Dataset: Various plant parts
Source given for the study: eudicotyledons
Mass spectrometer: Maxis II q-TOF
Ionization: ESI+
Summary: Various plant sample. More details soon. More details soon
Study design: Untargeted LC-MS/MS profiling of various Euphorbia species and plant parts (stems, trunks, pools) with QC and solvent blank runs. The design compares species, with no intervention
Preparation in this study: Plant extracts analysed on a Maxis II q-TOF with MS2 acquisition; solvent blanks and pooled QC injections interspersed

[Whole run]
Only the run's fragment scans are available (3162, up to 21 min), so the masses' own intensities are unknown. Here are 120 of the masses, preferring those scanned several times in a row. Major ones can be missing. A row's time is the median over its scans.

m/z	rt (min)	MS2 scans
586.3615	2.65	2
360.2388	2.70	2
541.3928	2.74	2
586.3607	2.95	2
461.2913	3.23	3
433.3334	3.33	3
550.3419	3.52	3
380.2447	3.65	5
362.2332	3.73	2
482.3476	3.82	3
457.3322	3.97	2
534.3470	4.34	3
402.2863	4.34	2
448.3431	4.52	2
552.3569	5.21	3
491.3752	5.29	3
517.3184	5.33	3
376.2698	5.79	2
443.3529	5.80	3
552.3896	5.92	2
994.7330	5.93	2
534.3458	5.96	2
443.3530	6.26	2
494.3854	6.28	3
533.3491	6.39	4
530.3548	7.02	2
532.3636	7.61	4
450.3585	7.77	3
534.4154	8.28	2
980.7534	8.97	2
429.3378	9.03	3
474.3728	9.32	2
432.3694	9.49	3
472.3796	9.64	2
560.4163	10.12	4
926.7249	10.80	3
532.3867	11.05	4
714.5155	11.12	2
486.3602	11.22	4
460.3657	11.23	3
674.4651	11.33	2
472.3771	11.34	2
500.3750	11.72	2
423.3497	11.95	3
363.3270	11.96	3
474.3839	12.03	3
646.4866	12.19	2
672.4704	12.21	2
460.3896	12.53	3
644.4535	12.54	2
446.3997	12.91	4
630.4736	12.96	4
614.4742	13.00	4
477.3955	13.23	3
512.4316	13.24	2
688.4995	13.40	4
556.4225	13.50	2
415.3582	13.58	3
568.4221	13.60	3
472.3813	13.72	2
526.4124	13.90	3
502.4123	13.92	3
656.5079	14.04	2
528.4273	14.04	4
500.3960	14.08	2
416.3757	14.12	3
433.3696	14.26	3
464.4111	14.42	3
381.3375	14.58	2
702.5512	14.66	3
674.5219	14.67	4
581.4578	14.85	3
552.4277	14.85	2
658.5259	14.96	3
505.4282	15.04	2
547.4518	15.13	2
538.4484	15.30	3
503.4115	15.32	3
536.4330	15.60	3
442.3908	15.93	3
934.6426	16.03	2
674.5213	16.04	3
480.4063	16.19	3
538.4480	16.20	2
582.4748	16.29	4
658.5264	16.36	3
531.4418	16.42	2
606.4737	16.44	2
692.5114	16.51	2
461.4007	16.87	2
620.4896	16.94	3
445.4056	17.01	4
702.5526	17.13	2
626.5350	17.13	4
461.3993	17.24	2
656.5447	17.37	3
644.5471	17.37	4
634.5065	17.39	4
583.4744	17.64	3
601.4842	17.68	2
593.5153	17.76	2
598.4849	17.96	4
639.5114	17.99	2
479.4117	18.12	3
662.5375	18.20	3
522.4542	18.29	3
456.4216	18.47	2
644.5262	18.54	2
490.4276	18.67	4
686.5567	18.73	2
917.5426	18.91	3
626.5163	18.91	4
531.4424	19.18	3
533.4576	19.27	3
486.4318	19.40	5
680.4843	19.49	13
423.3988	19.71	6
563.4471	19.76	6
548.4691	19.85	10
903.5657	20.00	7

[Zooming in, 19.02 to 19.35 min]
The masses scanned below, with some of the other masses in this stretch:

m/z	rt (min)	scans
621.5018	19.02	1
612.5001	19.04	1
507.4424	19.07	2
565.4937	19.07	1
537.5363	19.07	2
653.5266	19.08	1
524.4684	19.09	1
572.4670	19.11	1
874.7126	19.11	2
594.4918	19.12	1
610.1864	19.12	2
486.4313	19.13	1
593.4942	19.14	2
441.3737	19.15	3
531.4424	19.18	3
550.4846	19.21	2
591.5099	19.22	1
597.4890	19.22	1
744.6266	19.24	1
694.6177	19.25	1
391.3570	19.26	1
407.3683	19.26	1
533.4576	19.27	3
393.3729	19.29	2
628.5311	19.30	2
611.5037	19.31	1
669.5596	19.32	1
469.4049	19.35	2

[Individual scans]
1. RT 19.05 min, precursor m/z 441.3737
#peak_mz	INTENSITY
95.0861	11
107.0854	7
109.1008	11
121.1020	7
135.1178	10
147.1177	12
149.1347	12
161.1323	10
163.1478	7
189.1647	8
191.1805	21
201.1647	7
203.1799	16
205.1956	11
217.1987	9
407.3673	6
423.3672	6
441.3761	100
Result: The ion is C30H49O2+. Class: Prenol lipids.

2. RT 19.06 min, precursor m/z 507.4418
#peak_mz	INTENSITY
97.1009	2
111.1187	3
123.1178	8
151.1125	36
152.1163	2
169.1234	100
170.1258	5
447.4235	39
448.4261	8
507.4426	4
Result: The ion is C32H59O4+. This ion alone may not settle the call.

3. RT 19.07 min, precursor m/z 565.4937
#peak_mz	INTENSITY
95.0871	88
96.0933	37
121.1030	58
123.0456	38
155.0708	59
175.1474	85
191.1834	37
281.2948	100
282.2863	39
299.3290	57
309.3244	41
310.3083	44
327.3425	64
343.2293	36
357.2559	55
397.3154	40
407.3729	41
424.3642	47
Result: Ion formula probably C34H65N2O4+. This ion alone may not settle the call.

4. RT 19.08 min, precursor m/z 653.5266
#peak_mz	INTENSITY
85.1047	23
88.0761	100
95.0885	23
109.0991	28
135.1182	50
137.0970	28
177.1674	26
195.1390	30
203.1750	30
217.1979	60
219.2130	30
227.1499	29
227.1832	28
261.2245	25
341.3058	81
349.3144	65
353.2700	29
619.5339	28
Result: Ion formula probably C41H69N2O4+. This ion alone may not settle the call.

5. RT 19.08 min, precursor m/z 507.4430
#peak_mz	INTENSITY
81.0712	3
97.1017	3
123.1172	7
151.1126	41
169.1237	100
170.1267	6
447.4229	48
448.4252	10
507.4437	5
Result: The ion is C32H59O4+. This ion alone may not settle the call.

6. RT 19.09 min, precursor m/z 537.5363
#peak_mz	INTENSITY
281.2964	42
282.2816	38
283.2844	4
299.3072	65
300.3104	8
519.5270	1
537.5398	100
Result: Fragments: 299.3072 C18H39N2O+, 282.2816 C18H36NO+, 281.2964 C18H37N2+. [M+H]+ of C34H68N2O2; a weak lead is N-[2-(hexadecanoylamino)ethyl]hexadecanamide, CCCCCCCCCCCCCCCC(=O)NCCNC(=O)CCCCCCCCCCCCCCC or something close to it. Class: Fatty Acyls.

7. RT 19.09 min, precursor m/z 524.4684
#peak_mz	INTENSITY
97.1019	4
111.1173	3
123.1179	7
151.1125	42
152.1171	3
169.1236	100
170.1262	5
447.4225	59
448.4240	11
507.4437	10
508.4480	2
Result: Likely formula C32H58O4 ([M+NH4]+, ion C32H62NO4+).

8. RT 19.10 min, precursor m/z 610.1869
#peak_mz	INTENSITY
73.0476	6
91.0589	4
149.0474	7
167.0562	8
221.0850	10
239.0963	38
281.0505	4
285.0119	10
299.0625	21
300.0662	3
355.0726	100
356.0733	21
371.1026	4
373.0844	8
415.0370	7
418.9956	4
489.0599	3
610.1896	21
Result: Reads as siloxane background ion.

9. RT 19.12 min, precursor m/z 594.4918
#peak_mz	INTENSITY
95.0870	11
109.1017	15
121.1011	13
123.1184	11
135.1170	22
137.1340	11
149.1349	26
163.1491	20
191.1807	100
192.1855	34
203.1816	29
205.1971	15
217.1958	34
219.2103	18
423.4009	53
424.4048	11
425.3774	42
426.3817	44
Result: Ion formula probably C39H64NO3+. A better scan would help confirm this.

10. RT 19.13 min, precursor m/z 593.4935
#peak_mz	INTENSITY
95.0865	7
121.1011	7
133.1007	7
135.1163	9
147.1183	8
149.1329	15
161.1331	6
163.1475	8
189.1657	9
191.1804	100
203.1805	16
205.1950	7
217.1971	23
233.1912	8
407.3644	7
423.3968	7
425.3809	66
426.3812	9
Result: Likely formula C40H64O3 ([M+H]+, ion C40H65O3+). Class: Prenol lipids.

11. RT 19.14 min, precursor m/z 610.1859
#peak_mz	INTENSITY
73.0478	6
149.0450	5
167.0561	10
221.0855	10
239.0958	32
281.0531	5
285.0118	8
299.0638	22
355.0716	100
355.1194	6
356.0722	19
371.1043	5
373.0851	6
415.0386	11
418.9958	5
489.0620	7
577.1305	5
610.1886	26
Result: Reads as siloxane background ion.

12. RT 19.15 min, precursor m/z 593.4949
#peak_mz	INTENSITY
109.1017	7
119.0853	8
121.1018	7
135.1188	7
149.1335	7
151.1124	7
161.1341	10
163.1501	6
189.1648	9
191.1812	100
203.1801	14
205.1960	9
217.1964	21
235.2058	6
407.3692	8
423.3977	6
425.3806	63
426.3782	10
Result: Likely formula C40H64O3 ([M+H]+, ion C40H65O3+). Class: Prenol lipids.

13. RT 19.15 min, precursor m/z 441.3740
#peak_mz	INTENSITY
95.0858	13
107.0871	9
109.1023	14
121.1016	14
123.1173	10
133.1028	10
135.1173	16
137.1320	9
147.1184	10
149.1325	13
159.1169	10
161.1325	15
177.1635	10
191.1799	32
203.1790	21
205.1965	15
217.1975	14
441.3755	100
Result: Assigned ions: 205.1965 C15H25+, 203.1790 C15H23+, 191.1799 C14H23+, 177.1635 C13H21+, 109.1023 C8H13+, 95.0858 C7H11+. The ion is C30H49O2+.

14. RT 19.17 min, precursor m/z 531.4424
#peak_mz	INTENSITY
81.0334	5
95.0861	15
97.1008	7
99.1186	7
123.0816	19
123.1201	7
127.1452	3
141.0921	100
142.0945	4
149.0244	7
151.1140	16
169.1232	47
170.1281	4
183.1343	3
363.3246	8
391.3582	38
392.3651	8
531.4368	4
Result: Ranked ion formulas (unconfirmed): C34H59O4+, score 0.80. The first would be C34H58O4 as [M+H]+. If C34H59O4+: peaks explained: 391.3582 C26H47O2+, 169.1232 C10H17O2+, 141.0921 C8H13O2+, 123.0816 C8H11O+. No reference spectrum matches.

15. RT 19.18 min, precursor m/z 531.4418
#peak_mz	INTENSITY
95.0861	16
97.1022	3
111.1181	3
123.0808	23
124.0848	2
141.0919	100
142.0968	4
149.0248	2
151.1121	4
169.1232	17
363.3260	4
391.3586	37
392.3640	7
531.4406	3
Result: Low-mass fragments fit 95.0861 C7H11+. Ranked ion formulas (unconfirmed): C34H59O4+, score 0.86. The first would be C34H58O4 as [M+H]+. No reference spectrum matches.

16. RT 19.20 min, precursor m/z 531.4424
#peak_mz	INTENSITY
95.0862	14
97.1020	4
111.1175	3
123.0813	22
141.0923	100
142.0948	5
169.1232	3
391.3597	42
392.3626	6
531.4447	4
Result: Low-mass fragments fit 141.0923 C8H13O2+, 123.0813 C8H11O+, 95.0862 C7H11+. Ranked ion formulas (unconfirmed): C34H59O4+, score 0.88. The first would be C34H58O4 as [M+H]+. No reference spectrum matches.

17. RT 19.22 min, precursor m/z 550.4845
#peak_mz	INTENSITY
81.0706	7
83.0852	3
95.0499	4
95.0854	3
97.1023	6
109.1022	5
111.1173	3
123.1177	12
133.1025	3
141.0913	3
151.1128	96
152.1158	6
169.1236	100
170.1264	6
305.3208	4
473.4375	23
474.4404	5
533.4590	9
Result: Likely formula C34H60O4 ([M+NH4]+, ion C34H64NO4+).

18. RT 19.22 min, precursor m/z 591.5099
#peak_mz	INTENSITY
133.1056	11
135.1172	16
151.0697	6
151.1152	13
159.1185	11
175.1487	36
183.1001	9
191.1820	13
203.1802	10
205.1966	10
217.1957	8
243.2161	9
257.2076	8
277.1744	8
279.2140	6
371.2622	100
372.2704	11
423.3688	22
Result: The ion is C36H67N2O4+. This ion alone may not settle the call. Some main peaks are unassigned, so the spectrum may be mixed.

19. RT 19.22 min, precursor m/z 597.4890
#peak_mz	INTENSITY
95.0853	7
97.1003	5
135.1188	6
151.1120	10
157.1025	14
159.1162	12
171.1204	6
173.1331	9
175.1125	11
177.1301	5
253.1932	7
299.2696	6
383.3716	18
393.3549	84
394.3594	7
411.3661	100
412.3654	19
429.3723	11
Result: Peaks explained: 429.3723 C29H49O2+, 411.3661 C29H47O+, 393.3549 C29H45+, 175.1125 C12H15O+, 157.1025 C12H13+, 151.1120 C10H15O+. Ion formula probably C39H65O4+.

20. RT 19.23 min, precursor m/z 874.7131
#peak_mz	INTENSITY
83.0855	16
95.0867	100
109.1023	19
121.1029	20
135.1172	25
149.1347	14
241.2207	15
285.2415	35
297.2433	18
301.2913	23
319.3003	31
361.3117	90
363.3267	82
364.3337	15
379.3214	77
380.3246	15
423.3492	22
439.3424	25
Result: Low-mass fragments fit 109.1023 C8H13+, 95.0867 C7H11+, 83.0855 C6H11+. No confident formula. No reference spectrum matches.

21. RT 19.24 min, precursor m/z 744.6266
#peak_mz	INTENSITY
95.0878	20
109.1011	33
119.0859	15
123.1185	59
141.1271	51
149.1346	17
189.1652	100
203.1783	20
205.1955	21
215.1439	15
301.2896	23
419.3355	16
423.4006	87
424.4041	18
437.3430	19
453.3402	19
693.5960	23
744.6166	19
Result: Low-mass fragments fit 119.0859 C9H11+, 109.1011 C8H13+. No confident formula. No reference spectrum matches.

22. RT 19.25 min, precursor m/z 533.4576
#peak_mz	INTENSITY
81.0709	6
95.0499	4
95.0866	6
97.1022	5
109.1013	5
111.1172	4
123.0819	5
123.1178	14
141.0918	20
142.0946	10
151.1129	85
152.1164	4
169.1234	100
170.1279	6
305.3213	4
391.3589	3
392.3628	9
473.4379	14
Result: Comes out with scan 17, and together they fit one molecule, C34H60O4, as [M+NH4]+ there and [M+H]+ here. So this ion is probably C34H61O4+.

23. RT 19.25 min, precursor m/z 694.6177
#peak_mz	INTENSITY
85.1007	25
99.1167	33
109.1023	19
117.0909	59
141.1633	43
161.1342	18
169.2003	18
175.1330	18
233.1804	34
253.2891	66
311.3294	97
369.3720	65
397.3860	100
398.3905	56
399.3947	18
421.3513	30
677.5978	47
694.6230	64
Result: Likely formula C39H80O8 ([M+NH4]+, ion C39H84NO8+). Class: Organooxygen compounds.
Chance of each structure for C39H80O8 [M+NH4]+:
CCCCCCCCCCCCCCCCCCOC(C)COC(C)COC(C)COC(C)COC(C)COC(C)COC(C)CO (0.08)
CCCCCCCCCCCCCCCCCCOCC(C)OCC(C)OCC(C)OCC(C)OCC(C)OCC(C)OCC(C)O (in silico) (0.07)
not listed (0.85)

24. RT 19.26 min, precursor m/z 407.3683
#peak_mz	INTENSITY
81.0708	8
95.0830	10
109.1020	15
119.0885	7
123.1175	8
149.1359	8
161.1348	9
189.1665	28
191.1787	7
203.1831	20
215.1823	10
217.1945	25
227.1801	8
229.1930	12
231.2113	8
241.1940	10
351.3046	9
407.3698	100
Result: Losses from the precursor: C4H8 to 351.3046. The ion is C30H47+. A better scan would help confirm this.

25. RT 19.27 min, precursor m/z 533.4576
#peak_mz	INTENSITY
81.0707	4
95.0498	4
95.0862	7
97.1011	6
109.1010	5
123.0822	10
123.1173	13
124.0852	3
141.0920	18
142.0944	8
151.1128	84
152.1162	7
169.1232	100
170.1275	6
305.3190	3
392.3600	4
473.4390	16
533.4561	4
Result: Elutes with scan 17, and together they fit one molecule, C34H60O4, as [M+NH4]+ there and [M+H]+ here. So this ion is probably C34H61O4+.

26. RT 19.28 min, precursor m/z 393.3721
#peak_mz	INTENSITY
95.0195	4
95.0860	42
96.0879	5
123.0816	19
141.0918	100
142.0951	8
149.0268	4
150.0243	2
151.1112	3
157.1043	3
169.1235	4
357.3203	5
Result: Likely formula C26H48O2 ([M+H]+, ion C26H49O2+). Class: Fatty Acyls.

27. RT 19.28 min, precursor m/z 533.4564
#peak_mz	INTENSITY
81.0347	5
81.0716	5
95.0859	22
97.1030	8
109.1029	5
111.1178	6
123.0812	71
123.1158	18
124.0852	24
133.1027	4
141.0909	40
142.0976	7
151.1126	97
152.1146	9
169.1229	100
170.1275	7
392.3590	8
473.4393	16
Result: Comes out with scan 17, and the two masses fit one molecule, C34H60O4, as [M+NH4]+ there and [M+H]+ here. That would make the ion C34H61O4+.

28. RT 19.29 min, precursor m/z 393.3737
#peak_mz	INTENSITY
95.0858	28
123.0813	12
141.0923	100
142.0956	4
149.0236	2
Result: Peaks explained: 141.0923 C8H13O2+, 123.0813 C8H11O+, 95.0858 C7H11+. Likely formula C26H48O2 ([M+H]+, ion C26H49O2+). Class: Fatty Acyls.

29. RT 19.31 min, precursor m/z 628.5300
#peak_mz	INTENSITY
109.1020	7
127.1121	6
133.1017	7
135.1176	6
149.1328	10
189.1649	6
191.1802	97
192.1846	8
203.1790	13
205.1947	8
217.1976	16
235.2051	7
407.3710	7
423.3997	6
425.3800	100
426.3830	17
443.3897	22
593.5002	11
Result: Fragments: 443.3897 C30H51O2+, 425.3800 C30H49O+, 203.1790 C15H23+, 191.1802 C14H23+. Likely formula C40H66O4 ([M+NH4]+, ion C40H70NO4+). Class: Prenol lipids.

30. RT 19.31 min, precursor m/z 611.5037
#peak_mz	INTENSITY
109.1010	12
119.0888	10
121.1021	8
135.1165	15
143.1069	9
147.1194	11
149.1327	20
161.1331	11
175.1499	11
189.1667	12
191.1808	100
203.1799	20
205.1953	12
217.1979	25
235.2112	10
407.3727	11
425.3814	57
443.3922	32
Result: Comes out with scan 29, and the two masses fit one molecule, C40H66O4, as [M+NH4]+ there and [M+H]+ here. That would make the ion C40H67O4+.

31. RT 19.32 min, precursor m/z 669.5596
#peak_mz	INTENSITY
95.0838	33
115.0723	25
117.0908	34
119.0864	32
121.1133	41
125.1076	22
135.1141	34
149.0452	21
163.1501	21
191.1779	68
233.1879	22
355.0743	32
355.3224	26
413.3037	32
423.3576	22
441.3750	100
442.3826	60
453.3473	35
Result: The ion is C42H73N2O4+. This ion alone may not settle the call.

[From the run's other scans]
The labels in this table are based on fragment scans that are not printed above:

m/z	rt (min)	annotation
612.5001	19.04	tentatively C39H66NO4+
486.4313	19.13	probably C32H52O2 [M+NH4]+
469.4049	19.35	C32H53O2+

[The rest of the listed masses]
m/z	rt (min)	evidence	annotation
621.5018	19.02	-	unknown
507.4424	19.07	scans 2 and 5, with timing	probably [M+H]+ of the molecule that gives 524.4684 (C32H58O4)
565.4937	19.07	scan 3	tentatively C34H65N2O4+
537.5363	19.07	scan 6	tentatively N-[2-(hexadecanoylamino)ethyl]hexadecanamide or an isomer, C34H68N2O2 [M+H]+, usually a lab contaminant
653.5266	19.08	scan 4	tentatively C41H69N2O4+
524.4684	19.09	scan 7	probably C32H58O4 [M+NH4]+
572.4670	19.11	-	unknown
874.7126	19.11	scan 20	unknown
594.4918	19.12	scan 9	tentatively C39H64NO3+
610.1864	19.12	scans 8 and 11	probably a siloxane background ion
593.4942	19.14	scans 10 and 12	probably C40H64O3 [M+H]+
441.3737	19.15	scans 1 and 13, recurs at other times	C30H49O2+ (perhaps background, or a peak's tail)
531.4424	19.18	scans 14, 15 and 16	unknown
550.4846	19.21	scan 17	probably C34H60O4 [M+NH4]+
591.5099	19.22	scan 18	probably C36H67N2O4+ (the spectrum may be mixed)
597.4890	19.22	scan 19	tentatively C39H65O4+
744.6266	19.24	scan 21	unknown
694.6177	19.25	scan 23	probably C39H80O8 [M+NH4]+
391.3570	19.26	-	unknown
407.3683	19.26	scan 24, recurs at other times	probably C30H47+ (perhaps background, or a peak's tail)
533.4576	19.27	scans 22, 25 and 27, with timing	probably [M+H]+ of the molecule that gives 550.4846 (C34H60O4)
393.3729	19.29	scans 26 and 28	probably C26H48O2 [M+H]+
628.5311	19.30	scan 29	probably C40H66O4 [M+NH4]+
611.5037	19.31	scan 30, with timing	probably [M+H]+ of the molecule that gives 628.5311 (C40H66O4)
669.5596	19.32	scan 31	probably C42H73N2O4+

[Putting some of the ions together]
- At 19.09 min, 2 masses probably come from one molecule, C32H58O4: 524.4684 [M+NH4]+ and 507.4424 [M+H]+.
- At 19.21 min, 2 masses probably come from one molecule, C34H60O4: 550.4846 [M+NH4]+ and 533.4576 [M+H]+.
- At 19.30 min, 2 masses probably come from one molecule, C40H66O4: 628.5311 [M+NH4]+ and 611.5037 [M+H]+.